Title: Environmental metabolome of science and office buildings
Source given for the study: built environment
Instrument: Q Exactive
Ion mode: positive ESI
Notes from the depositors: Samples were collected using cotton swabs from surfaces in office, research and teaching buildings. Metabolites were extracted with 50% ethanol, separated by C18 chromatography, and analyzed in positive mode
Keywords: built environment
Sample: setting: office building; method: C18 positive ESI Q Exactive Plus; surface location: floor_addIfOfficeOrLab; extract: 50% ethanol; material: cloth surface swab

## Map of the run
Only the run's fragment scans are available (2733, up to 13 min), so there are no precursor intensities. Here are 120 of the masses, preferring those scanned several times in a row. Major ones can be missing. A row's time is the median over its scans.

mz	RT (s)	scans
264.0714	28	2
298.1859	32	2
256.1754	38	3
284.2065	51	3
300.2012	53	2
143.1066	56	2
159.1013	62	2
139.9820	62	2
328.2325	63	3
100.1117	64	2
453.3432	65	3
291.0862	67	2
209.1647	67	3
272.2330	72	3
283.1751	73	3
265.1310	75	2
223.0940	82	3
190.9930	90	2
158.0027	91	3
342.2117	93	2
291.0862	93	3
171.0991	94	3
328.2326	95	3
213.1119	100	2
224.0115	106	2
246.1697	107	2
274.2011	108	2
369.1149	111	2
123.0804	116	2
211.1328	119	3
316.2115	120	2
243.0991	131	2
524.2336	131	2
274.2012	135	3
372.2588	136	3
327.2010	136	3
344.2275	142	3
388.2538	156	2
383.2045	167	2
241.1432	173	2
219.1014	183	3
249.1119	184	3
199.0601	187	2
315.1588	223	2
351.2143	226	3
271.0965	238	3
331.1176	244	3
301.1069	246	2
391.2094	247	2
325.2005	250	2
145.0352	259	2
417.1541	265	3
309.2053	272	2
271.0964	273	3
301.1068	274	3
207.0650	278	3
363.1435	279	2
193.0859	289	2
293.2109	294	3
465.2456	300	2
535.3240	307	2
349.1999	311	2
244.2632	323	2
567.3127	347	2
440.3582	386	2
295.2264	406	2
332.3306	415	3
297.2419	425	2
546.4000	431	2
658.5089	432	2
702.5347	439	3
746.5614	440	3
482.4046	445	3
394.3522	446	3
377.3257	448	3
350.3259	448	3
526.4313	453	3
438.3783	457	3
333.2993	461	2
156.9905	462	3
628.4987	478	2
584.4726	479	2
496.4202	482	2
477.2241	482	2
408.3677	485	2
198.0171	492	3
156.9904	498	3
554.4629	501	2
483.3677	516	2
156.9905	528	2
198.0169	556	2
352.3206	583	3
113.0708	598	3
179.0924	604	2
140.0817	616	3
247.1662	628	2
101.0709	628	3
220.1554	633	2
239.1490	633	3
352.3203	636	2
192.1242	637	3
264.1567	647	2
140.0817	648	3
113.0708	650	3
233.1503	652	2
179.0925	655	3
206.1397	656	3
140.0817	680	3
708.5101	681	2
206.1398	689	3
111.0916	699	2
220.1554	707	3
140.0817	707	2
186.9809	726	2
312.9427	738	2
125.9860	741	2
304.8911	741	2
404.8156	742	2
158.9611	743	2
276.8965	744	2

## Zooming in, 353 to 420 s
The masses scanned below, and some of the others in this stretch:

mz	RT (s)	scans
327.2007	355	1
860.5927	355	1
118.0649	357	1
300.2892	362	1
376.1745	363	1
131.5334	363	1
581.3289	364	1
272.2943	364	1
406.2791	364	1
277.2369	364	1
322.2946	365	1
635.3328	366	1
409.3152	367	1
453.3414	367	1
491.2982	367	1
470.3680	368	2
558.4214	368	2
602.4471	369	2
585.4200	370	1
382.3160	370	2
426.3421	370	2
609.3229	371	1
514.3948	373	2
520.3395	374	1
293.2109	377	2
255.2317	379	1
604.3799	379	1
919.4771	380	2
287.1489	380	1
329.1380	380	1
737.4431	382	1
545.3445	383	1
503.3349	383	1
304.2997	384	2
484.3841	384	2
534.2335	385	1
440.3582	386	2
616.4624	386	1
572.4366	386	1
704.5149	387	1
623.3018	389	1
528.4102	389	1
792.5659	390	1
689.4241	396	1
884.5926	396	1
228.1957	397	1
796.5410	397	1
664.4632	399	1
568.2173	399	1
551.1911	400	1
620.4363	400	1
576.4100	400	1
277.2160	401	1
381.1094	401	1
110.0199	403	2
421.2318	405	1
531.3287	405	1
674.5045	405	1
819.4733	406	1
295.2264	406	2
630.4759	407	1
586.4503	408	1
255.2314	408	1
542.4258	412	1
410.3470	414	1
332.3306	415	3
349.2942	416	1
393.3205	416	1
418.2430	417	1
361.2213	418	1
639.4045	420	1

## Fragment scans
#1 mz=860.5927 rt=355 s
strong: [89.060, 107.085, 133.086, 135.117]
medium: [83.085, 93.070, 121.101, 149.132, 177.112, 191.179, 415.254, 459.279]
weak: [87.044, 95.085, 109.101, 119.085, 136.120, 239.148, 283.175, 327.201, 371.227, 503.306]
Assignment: By mass alone: 149.132 C11H17+, 135.117 C10H15+, 133.086 C6H13O3+, 121.101 C9H13+, 119.085 C9H11+, 109.101 C8H13+, 107.085 C8H11+, 95.085 C7H11+, 93.070 C7H9+, 89.060 C4H9O2+, 87.044 C4H7O2+, 83.085 C6H11+. Often a marker: 133.086 (polyethylene glycol unit), 89.060 (polyethylene glycol unit); isomers are possible.

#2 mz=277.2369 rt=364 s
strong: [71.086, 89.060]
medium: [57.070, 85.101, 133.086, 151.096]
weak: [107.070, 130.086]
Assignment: The ion is C15H33O4+. Likely class: Organooxygen compounds.
Peak assignments:
- m/z 57.070 C4H9+
- m/z 71.086 C5H11+
- m/z 85.101 C6H13+
- m/z 107.070 C4H11O3+
- m/z 151.096 C6H15O4+

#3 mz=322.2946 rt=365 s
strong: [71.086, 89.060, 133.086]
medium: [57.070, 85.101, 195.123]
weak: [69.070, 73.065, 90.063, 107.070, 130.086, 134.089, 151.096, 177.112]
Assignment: Likely formula C17H36O4 ([M+NH4]+, ion C17H40NO4+). Likely class: Organooxygen compounds.
Peak assignments:
- m/z 57.070 C4H9+
- m/z 71.086 C5H11+
- m/z 85.101 C6H13+
- m/z 107.070 C4H11O3+
- m/z 151.096 C6H15O4+
Possible structures for C17H36O4 [M+NH4]+ (probability):
- 28% 2-[2-(2-undecoxyethoxy)ethoxy]ethanol, CCCCCCCCCCCOCCOCCOCCO
- 8% 2-[2-[2-(9-methyldecoxy)ethoxy]ethoxy]ethanol, CC(C)CCCCCCCCOCCOCCOCCO
- 6% 2-[2-[2-(8-methyldecoxy)ethoxy]ethoxy]ethanol, CCC(C)CCCCCCCOCCOCCOCCO
- 58% something else

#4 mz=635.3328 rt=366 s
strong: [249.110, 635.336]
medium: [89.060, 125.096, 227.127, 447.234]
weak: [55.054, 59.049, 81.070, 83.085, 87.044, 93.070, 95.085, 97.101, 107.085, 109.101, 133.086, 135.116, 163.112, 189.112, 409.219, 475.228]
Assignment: By mass alone: 163.112 C11H15O+, 133.086 C6H13O3+, 125.096 C8H13O+, 109.101 C8H13+, 107.085 C8H11+, 97.101 C7H13+, 95.085 C7H11+, 93.070 C7H9+, 89.060 C4H9O2+, 87.044 C4H7O2+, 83.085 C6H11+, 81.070 C6H9+, 59.049 C3H7O+, 55.054 C4H7+. Often a marker: 133.086 (polyethylene glycol unit), 89.060 (polyethylene glycol unit); isomers are possible.

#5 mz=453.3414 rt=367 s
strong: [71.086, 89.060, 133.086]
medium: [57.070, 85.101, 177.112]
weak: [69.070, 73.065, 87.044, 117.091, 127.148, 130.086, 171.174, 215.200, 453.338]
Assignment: Tentatively CCCCCCCCCOCCOCCOCCOCCOCCOCCOCCO (C23H48O8, [M+H]+). Likely class: Organooxygen compounds.
Peak assignments:
- m/z 57.070 C4H9+
- m/z 71.086 C5H11+
- m/z 73.065 C4H9O+
- m/z 85.101 C6H13+
- m/z 89.060 C4H9O2+
- m/z 117.091 C6H13O2+
- m/z 133.086 C6H13O3+
- m/z 177.112 C8H17O4+
- m/z 215.200 C13H27O2+
- m/z 453.338 C23H49O8+ (precursor)
Possible structures for C23H48O8 [M+H]+ (probability):
- 55% CCCCCCCCCOCCOCCOCCOCCOCCOCCOCCO
- 3% CC(C)CCCCCCOCCOCCOCCOCCOCCOCCOCCO (in silico)
- 42% something else

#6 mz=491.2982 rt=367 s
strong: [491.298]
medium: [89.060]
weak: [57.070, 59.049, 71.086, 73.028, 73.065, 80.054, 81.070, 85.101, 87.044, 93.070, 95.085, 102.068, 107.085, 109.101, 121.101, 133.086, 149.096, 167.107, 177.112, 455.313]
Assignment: Comes out with scan 5, and together they fit one molecule, C23H48O8, as [M+H]+ there and [M+K]+ here. So this ion is probably C23H48KO8+.
Peak assignments:
- m/z 57.070 C4H9+
- m/z 59.049 C3H7O+
- m/z 71.086 C5H11+
- m/z 73.028 C3H5O2+
- m/z 73.065 C4H9O+
- m/z 81.070 C6H9+
- m/z 85.101 C6H13+
- m/z 87.044 C4H7O2+
- m/z 89.060 C4H9O2+
- m/z 93.070 C7H9+
- m/z 95.085 C7H11+
- m/z 107.085 C8H11+
- m/z 109.101 C8H13+
- m/z 121.101 C9H13+
- m/z 133.086 C6H13O3+
- m/z 149.096 C10H13O+
- m/z 167.107 C10H15O2+
- m/z 177.112 C8H17O4+
- m/z 491.298 C23H48KO8+ (precursor)

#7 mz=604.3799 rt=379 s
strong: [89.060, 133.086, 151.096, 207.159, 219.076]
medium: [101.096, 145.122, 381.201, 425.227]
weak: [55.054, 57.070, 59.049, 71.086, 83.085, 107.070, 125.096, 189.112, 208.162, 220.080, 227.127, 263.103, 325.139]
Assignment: Ion formula probably C29H54N3O10+.
Peak assignments:
- m/z 55.054 C4H7+
- m/z 57.070 C4H9+
- m/z 71.086 C5H11+
- m/z 83.085 C6H11+
- m/z 89.060 C4H9O2+
- m/z 101.096 C6H13O+
- m/z 107.070 C4H11O3+
- m/z 125.096 C8H13O+
- m/z 133.086 C6H13O3+
- m/z 145.122 C8H17O2+
- m/z 151.096 C6H15O4+
- m/z 189.112 C9H17O4+
- m/z 207.159 C10H23O4+
- m/z 219.076 C11H11N2O3+
- m/z 227.127 C12H19O4+
- m/z 263.103 C13H15N2O4+
- m/z 325.139 C15H21N2O6+
Possible structures for C29H50N2O10 [M+NH4]+ (probability):
- 18% CCCCOCCOCCOCCOC(=O)Nc1ccc(C)c(NC(=O)OCCOCCOCCOCCCC)c1 (in silico)
- 82% something else

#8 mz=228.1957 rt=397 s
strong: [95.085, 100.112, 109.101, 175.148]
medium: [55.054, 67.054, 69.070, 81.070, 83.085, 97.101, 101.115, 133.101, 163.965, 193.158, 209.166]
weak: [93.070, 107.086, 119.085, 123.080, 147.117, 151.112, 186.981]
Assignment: The ion is C13H26NO2+.
Peak assignments:
- m/z 55.054 C4H7+
- m/z 67.054 C5H7+
- m/z 69.070 C5H9+
- m/z 81.070 C6H9+
- m/z 83.085 C6H11+
- m/z 93.070 C7H9+
- m/z 95.085 C7H11+
- m/z 97.101 C7H13+
- m/z 100.112 C6H14N+
- m/z 107.086 C8H11+
- m/z 109.101 C8H13+
- m/z 119.085 C9H11+
- m/z 123.080 C8H11O+
- m/z 133.101 C10H13+
- m/z 147.117 C11H15+
- m/z 151.112 C10H15O+
- m/z 175.148 C13H19+ (2 H2O + NH3 lost)
- m/z 193.158 C13H21O+ (H2O + NH3 lost)

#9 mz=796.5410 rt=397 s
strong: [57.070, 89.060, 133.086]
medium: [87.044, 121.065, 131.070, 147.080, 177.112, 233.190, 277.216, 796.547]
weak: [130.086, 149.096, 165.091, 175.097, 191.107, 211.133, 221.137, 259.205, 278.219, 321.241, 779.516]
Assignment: Likely formula C40H74O14 ([M+NH4]+, ion C40H78NO14+). Likely class: Benzene and substituted derivatives.
Peak assignments:
- m/z 57.070 C4H9+
- m/z 87.044 C4H7O2+
- m/z 89.060 C4H9O2+
- m/z 121.065 C8H9O+
- m/z 131.070 C6H11O3+
- m/z 133.086 C6H13O3+
- m/z 147.080 C10H11O+
- m/z 149.096 C10H13O+
- m/z 165.091 C10H13O2+
- m/z 175.097 C8H15O4+
- m/z 177.112 C8H17O4+
- m/z 233.190 C16H25O+
- m/z 277.216 C18H29O2+
- m/z 321.241 C20H33O3+
- m/z 779.516 C40H75O14+ (NH3 lost)
- m/z 796.547 C40H78NO14+ (precursor)
Possible structures for C40H74O14 [M+NH4]+ (probability):
- 48% Triton X-100.13, CC(C)(C)CC(C)(C)c1ccc(OCCOCCOCCOCCOCCOCCOCCOCCOCCOCCOCCOCCOCCO)cc1
- 15% CCCCCCCCc1ccc(OCCOCCOCCOCCOCCOCCOCCOCCOCCOCCOCCOCCOCCO)cc1
- 37% something else

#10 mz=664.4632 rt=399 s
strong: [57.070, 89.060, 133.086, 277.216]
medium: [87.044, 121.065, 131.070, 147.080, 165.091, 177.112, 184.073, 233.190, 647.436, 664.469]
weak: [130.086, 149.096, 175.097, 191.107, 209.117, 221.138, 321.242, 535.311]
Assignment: The ion is C34H66NO11+. Likely class: Benzene and substituted derivatives.
Peak assignments:
- m/z 57.070 C4H9+
- m/z 87.044 C4H7O2+
- m/z 89.060 C4H9O2+
- m/z 121.065 C8H9O+
- m/z 131.070 C6H11O3+
- m/z 133.086 C6H13O3+
- m/z 147.080 C10H11O+
- m/z 149.096 C10H13O+
- m/z 165.091 C10H13O2+
- m/z 175.097 C8H15O4+
- m/z 177.112 C8H17O4+
- m/z 191.107 C12H15O2+
- m/z 209.117 C12H17O3+
- m/z 221.138 C10H21O5+
- m/z 233.190 C16H25O+
- m/z 277.216 C18H29O2+
- m/z 321.242 C20H33O3+
- m/z 535.311 C26H47O11+
- m/z 647.436 C34H63O11+ (NH3 lost)
- m/z 664.469 C34H66NO11+ (precursor)

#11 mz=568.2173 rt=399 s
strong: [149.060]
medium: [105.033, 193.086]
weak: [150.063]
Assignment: Likely formula C30H30O10 ([M+NH4]+, ion C30H34NO10+).
Peak assignments:
- m/z 105.033 C7H5O+
- m/z 149.060 C9H9O2+
- m/z 193.086 C11H13O3+
Possible structures for C30H30O10 [M+NH4]+ (probability):
- 19% O=C(OCCOCCOC(=O)c1ccccc1C(=O)OCCOCCOC(=O)c1ccccc1)c1ccccc1 (in silico)
- 81% something else

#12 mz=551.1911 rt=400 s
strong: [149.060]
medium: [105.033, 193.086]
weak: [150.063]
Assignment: Elutes with scan 11, and the two masses fit one molecule, C30H30O10, as [M+NH4]+ there and [M+H]+ here. So this ion is probably C30H31O10+.
Peak assignments:
- m/z 105.033 C7H5O+
- m/z 149.060 C9H9O2+
- m/z 193.086 C11H13O3+

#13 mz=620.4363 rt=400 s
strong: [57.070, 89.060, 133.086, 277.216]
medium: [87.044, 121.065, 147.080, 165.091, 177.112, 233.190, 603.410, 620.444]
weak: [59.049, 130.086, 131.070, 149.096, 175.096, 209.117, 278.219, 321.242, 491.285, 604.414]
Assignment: The ion is C32H62NO10+.
Peak assignments:
- m/z 57.070 C4H9+
- m/z 59.049 C3H7O+
- m/z 87.044 C4H7O2+
- m/z 89.060 C4H9O2+
- m/z 121.065 C8H9O+
- m/z 131.070 C6H11O3+
- m/z 133.086 C6H13O3+
- m/z 147.080 C10H11O+
- m/z 149.096 C10H13O+
- m/z 165.091 C10H13O2+
- m/z 175.096 C8H15O4+
- m/z 177.112 C8H17O4+
- m/z 209.117 C12H17O3+
- m/z 233.190 C16H25O+
- m/z 277.216 C18H29O2+
- m/z 321.242 C20H33O3+
- m/z 491.285 C24H43O10+
- m/z 603.410 C32H59O10+ (NH3 lost)

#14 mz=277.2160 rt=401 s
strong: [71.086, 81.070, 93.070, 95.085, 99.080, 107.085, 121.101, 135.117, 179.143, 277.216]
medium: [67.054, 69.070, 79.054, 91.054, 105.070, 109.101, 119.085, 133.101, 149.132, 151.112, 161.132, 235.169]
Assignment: The ion is C18H29O2+. Possibly formed in the source.
Peak assignments:
- m/z 67.054 C5H7+
- m/z 69.070 C5H9+
- m/z 71.086 C5H11+
- m/z 79.054 C6H7+
- m/z 81.070 C6H9+
- m/z 91.054 C7H7+
- m/z 93.070 C7H9+
- m/z 95.085 C7H11+
- m/z 99.080 C6H11O+
- m/z 105.070 C8H9+
- m/z 107.085 C8H11+
- m/z 109.101 C8H13+
- m/z 119.085 C9H11+
- m/z 121.101 C9H13+
- m/z 133.101 C10H13+
- m/z 135.117 C10H15+
- m/z 149.132 C11H17+
- m/z 151.112 C10H15O+
- m/z 161.132 C12H17+
- m/z 179.143 C12H19O+ (C6H10O lost)
- m/z 235.169 C15H23O2+ (C3H6 lost)
- m/z 277.216 C18H29O2+ (precursor)

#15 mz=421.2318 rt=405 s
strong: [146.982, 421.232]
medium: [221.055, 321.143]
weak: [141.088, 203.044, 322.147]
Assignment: The ion is C18H39NaO7P+. Likely class: Organic phosphoric acids and derivatives.
Peak assignments:
- m/z 141.088 C6H14NaO2+
- m/z 146.982 C2H5NaO4P+
- m/z 203.044 C6H13NaO4P+
- m/z 221.055 C6H15NaO5P+
- m/z 321.143 C12H27NaO6P+
- m/z 421.232 C18H39NaO7P+ (precursor)

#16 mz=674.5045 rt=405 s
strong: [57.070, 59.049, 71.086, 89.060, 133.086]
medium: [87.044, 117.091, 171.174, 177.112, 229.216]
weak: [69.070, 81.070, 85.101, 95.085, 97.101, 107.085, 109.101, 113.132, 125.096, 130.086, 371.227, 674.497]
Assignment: Likely formula C33H68O12 ([M+NH4]+, ion C33H72NO12+). Likely class: Organooxygen compounds.
Peak assignments:
- m/z 57.070 C4H9+
- m/z 59.049 C3H7O+
- m/z 71.086 C5H11+
- m/z 85.101 C6H13+
- m/z 87.044 C4H7O2+
- m/z 89.060 C4H9O2+
- m/z 95.085 C7H11+
- m/z 97.101 C7H13+
- m/z 107.085 C8H11+
- m/z 109.101 C8H13+
- m/z 113.132 C8H17+
- m/z 117.091 C6H13O2+
- m/z 125.096 C8H13O+
- m/z 133.086 C6H13O3+
- m/z 171.174 C11H23O+
- m/z 177.112 C8H17O4+
- m/z 229.216 C14H29O2+
- m/z 371.227 C16H35O9+
- m/z 674.497 C33H72NO12+ (precursor)
Possible structures for C33H68O12 [M+NH4]+ (probability):
- 21% CCCCCCCCOCC(C)OCC(C)OCC(C)OCCOCCOCCOCCOCCOCCOCCOCCO (in silico)
- 4% CCCCCCCCCCCOCCOCCOCCOCCOCCOCCOCCOCCOCCOCCOCCO
- 75% something else

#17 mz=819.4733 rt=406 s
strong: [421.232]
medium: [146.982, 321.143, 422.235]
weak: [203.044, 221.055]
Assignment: The ion is C36H78NaO14P2+. Likely class: Organic phosphoric acids and derivatives.
Peak assignments:
- m/z 221.055 C6H15NaO5P+
- m/z 321.143 C12H27NaO6P+
- m/z 421.232 C18H39NaO7P+

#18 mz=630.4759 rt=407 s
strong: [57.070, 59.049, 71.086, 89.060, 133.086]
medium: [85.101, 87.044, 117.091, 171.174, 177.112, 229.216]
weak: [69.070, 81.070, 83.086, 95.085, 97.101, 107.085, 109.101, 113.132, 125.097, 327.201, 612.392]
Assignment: Likely formula C31H64O11 ([M+NH4]+, ion C31H68NO11+). Likely class: Organooxygen compounds.
Peak assignments:
- m/z 57.070 C4H9+
- m/z 59.049 C3H7O+
- m/z 69.070 C5H9+
- m/z 71.086 C5H11+
- m/z 81.070 C6H9+
- m/z 83.086 C6H11+
- m/z 85.101 C6H13+
- m/z 87.044 C4H7O2+
- m/z 89.060 C4H9O2+
- m/z 95.085 C7H11+
- m/z 97.101 C7H13+
- m/z 107.085 C8H11+
- m/z 109.101 C8H13+
- m/z 113.132 C8H17+
- m/z 117.091 C6H13O2+
- m/z 125.097 C8H13O+
- m/z 133.086 C6H13O3+
- m/z 171.174 C11H23O+
- m/z 177.112 C8H17O4+
- m/z 229.216 C14H29O2+
- m/z 327.201 C14H31O8+
Possible structures for C31H64O11 [M+NH4]+ (probability):
- 15% CCCCCCCCOCC(C)OCC(C)OCC(C)OCCOCCOCCOCCOCCOCCOCCO (in silico)
- 3% CCCCCCCCCCCOCCOCCOCCOCCOCCOCCOCCOCCOCCOCCO
- 82% something else

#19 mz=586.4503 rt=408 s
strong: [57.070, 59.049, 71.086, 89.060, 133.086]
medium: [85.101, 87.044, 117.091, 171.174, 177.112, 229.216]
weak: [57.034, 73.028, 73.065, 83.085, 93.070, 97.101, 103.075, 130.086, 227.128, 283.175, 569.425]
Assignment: The ion is C29H64NO10+. Likely class: Organooxygen compounds.
Peak assignments:
- m/z 57.034 C3H5O+
- m/z 57.070 C4H9+
- m/z 59.049 C3H7O+
- m/z 71.086 C5H11+
- m/z 73.028 C3H5O2+
- m/z 73.065 C4H9O+
- m/z 83.085 C6H11+
- m/z 85.101 C6H13+
- m/z 87.044 C4H7O2+
- m/z 89.060 C4H9O2+
- m/z 93.070 C7H9+
- m/z 97.101 C7H13+
- m/z 103.075 C5H11O2+
- m/z 117.091 C6H13O2+
- m/z 133.086 C6H13O3+
- m/z 171.174 C11H23O+
- m/z 177.112 C8H17O4+
- m/z 227.128 C12H19O4+
- m/z 229.216 C14H29O2+
- m/z 283.175 C12H27O7+
- m/z 569.425 C29H61O10+ (NH3 lost)

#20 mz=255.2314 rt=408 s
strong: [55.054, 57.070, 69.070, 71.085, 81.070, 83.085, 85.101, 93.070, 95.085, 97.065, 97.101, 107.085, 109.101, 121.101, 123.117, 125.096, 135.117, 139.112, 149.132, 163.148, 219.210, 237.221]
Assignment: The ion is C16H31O2+. Likely class: Fatty Acyls.
Peak assignments:
- m/z 55.054 C4H7+
- m/z 57.070 C4H9+
- m/z 69.070 C5H9+
- m/z 71.085 C5H11+
- m/z 81.070 C6H9+
- m/z 83.085 C6H11+
- m/z 85.101 C6H13+
- m/z 93.070 C7H9+
- m/z 95.085 C7H11+
- m/z 97.065 C6H9O+
- m/z 97.101 C7H13+
- m/z 107.085 C8H11+
- m/z 109.101 C8H13+
- m/z 121.101 C9H13+
- m/z 123.117 C9H15+
- m/z 125.096 C8H13O+
- m/z 135.117 C10H15+
- m/z 139.112 C9H15O+
- m/z 219.210 C16H27+ (2 H2O lost)
- m/z 237.221 C16H29O+ (H2O lost)

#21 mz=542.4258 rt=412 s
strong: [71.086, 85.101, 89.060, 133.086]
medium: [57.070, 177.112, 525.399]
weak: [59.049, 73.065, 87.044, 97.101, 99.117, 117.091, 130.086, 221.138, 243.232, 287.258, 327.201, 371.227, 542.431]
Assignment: The ion is C27H60NO9+. Likely class: Organooxygen compounds.
Peak assignments:
- m/z 57.070 C4H9+
- m/z 71.086 C5H11+
- m/z 73.065 C4H9O+
- m/z 85.101 C6H13+
- m/z 87.044 C4H7O2+
- m/z 89.060 C4H9O2+
- m/z 99.117 C7H15+
- m/z 117.091 C6H13O2+
- m/z 133.086 C6H13O3+
- m/z 177.112 C8H17O4+
- m/z 221.138 C10H21O5+
- m/z 243.232 C15H31O2+
- m/z 287.258 C17H35O3+
- m/z 327.201 C14H31O8+
- m/z 371.227 C16H35O9+
- m/z 525.399 C27H57O9+ (NH3 lost)
- m/z 542.431 C27H60NO9+ (precursor)

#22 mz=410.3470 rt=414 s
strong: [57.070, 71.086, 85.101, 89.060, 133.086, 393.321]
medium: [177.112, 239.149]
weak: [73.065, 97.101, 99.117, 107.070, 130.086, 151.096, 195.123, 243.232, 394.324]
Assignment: Tentatively 2-[2-[2-[2-(2-undecoxyethoxy)ethoxy]ethoxy]ethoxy]ethanol, CCCCCCCCCCCOCCOCCOCCOCCOCCO or a related isomer (C21H44O6, [M+NH4]+). Likely class: Organooxygen compounds.
Peak assignments:
- m/z 57.070 C4H9+
- m/z 71.086 C5H11+
- m/z 73.065 C4H9O+
- m/z 85.101 C6H13+
- m/z 99.117 C7H15+
- m/z 151.096 C6H15O4+
- m/z 195.123 C8H19O5+
- m/z 239.149 C10H23O6+
- m/z 393.321 C21H45O6+ (NH3 lost)

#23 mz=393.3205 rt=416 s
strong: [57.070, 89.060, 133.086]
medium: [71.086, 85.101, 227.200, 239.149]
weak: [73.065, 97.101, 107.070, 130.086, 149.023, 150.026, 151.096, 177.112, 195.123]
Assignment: Comes out with scan 22, and together they fit one molecule, C21H44O6, as [M+NH4]+ there and [M+H]+ here. The ion is then C21H45O6+.
Peak assignments:
- m/z 57.070 C4H9+
- m/z 71.086 C5H11+
- m/z 85.101 C6H13+
- m/z 195.123 C8H19O5+
- m/z 239.149 C10H23O6+

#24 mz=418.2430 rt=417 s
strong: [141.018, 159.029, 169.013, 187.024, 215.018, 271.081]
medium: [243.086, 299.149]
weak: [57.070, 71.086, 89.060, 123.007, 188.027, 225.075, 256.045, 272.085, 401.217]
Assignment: Likely formula C20H32O8 ([M+NH4]+, ion C20H36NO8+). Likely class: Carboxylic acids and derivatives.
Peak assignments:
- m/z 57.070 C4H9+
- m/z 141.018 C6H5O4+
- m/z 159.029 C6H7O5+
- m/z 169.013 C7H5O5+
- m/z 187.024 C7H7O6+
- m/z 215.018 C8H7O7+
- m/z 225.075 C11H13O5+
- m/z 243.086 C11H15O6+
- m/z 299.149 C15H23O6+

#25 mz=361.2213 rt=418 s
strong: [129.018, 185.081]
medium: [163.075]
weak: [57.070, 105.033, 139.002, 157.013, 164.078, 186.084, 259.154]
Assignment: Level 2: Tributyl citrate | C18H32O7 | [M+H]+ | C(C)CCOC(=O)C(O)(CC(=O)OCCCC)CC(=O)OCCCC. Belongs to Organic acids and derivatives / Carboxylic acids and derivatives.
Peak assignments:
- m/z 57.070 C4H9+
- m/z 129.018 C5H5O4+
- m/z 157.013 C6H5O5+
- m/z 185.081 C9H13O4+

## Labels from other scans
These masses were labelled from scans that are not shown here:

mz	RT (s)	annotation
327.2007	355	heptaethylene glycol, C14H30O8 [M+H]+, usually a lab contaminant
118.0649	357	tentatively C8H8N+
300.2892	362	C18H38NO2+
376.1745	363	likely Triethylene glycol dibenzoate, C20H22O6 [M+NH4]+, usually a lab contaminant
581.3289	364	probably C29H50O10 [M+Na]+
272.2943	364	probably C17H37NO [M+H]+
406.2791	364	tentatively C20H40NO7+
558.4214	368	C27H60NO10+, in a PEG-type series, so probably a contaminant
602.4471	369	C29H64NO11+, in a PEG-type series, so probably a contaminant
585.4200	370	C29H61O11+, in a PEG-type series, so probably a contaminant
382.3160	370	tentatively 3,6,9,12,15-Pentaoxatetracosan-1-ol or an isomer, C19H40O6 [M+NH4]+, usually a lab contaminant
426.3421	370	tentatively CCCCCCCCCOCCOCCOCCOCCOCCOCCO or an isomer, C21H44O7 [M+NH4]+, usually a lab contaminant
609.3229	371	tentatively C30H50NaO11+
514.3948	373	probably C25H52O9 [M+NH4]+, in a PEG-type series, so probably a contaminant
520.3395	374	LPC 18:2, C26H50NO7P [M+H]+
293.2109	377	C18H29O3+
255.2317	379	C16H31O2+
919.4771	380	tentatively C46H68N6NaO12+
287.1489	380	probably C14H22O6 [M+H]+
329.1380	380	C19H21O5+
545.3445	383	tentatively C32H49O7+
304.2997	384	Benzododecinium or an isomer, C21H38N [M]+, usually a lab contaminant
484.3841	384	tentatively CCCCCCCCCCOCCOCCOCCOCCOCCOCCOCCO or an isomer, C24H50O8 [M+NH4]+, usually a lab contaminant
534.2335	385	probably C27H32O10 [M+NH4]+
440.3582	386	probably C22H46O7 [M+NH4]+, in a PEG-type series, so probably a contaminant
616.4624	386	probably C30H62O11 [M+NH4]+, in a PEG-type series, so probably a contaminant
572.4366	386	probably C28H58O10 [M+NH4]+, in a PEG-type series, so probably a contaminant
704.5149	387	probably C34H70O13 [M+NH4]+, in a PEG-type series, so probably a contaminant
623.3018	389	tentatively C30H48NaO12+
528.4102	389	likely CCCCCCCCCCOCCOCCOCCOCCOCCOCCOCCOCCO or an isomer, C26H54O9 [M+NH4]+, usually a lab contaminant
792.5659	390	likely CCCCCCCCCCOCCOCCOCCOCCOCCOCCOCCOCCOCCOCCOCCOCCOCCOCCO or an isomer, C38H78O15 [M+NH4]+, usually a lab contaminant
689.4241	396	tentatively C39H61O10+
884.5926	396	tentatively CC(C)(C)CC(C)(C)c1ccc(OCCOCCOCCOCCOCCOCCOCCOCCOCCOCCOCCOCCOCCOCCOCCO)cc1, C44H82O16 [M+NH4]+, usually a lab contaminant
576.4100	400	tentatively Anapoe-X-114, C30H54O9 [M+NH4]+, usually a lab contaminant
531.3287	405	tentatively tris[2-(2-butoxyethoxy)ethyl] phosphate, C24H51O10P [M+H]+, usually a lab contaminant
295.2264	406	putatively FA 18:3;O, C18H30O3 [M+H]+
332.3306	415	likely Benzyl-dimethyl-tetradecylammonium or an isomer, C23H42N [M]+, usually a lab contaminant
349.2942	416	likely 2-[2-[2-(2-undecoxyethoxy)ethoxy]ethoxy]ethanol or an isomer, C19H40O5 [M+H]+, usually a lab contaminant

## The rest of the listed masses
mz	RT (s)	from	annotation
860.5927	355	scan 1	unknown
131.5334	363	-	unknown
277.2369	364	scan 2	C15H33O4+, in a PEG-type series, so probably a contaminant
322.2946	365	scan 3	probably C17H36O4 [M+NH4]+
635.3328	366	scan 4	unknown
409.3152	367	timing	probably [M+H]+ of the molecule that gives 426.3421 (tentatively CCCCCCCCCOCCOCCOCCOCCOCCOCCO or an isomer), usually a lab contaminant
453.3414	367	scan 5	tentatively CCCCCCCCCOCCOCCOCCOCCOCCOCCOCCO, C23H48O8 [M+H]+, usually a lab contaminant
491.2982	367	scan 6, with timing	probably [M+K]+ of the molecule that gives 453.3414 (tentatively CCCCCCCCCOCCOCCOCCOCCOCCOCCOCCO), usually a lab contaminant
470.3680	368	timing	probably [M+NH4]+ of the molecule that gives 453.3414 (tentatively CCCCCCCCCOCCOCCOCCOCCOCCOCCOCCO), usually a lab contaminant
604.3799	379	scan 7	tentatively C29H54N3O10+
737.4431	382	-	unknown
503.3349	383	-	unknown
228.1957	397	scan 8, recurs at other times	C13H26NO2+ (perhaps background, or a peak's tail)
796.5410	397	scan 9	probably C40H74O14 [M+NH4]+, in a PEG-type series, so probably a contaminant
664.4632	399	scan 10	C34H66NO11+, in a PEG-type series, so probably a contaminant
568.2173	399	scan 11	probably C30H30O10 [M+NH4]+
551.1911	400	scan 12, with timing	probably [M+H]+ of the molecule that gives 568.2173 (C30H30O10)
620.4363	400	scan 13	C32H62NO10+, in a PEG-type series, so probably a contaminant
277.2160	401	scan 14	C18H29O2+
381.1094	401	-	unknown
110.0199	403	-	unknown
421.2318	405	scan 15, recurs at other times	C18H39NaO7P+ (perhaps background, or a peak's tail)
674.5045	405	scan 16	probably C33H68O12 [M+NH4]+, in a PEG-type series, so probably a contaminant
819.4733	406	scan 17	C36H78NaO14P2+
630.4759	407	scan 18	probably C31H64O11 [M+NH4]+, in a PEG-type series, so probably a contaminant
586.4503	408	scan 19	C29H64NO10+, in a PEG-type series, so probably a contaminant
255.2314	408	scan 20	C16H31O2+
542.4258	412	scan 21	C27H60NO9+, in a PEG-type series, so probably a contaminant
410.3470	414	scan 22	tentatively 2-[2-[2-[2-(2-undecoxyethoxy)ethoxy]ethoxy]ethoxy]ethanol or an isomer, C21H44O6 [M+NH4]+, usually a lab contaminant
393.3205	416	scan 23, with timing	probably [M+H]+ of the molecule that gives 410.3470 (C21H44O6), usually a lab contaminant
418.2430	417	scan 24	probably C20H32O8 [M+NH4]+
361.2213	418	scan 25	putatively Tributyl citrate, C18H32O7 [M+H]+, usually a lab contaminant
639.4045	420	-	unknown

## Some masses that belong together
- At 367 s, 3 masses probably come from one molecule, tentatively CCCCCCCCCOCCOCCOCCOCCOCCOCCOCCO (C23H48O8), usually a lab contaminant: 453.3414 [M+H]+, 470.3680 [M+NH4]+ and 491.2982 [M+K]+.
- At 370 s, 2 masses probably come from one molecule, tentatively CCCCCCCCCOCCOCCOCCOCCOCCOCCO or an isomer (C21H44O7), usually a lab contaminant: 426.3421 [M+NH4]+ and 409.3152 [M+H]+.
- At 399 s, 2 masses probably come from one molecule, C30H30O10: 568.2173 [M+NH4]+ and 551.1911 [M+H]+.
- At 414 s, 2 masses probably come from one molecule, tentatively 2-[2-[2-[2-(2-undecoxyethoxy)ethoxy]ethoxy]ethoxy]ethanol or an isomer (C21H44O6), usually a lab contaminant: 410.3470 [M+NH4]+ and 393.3205 [M+H]+.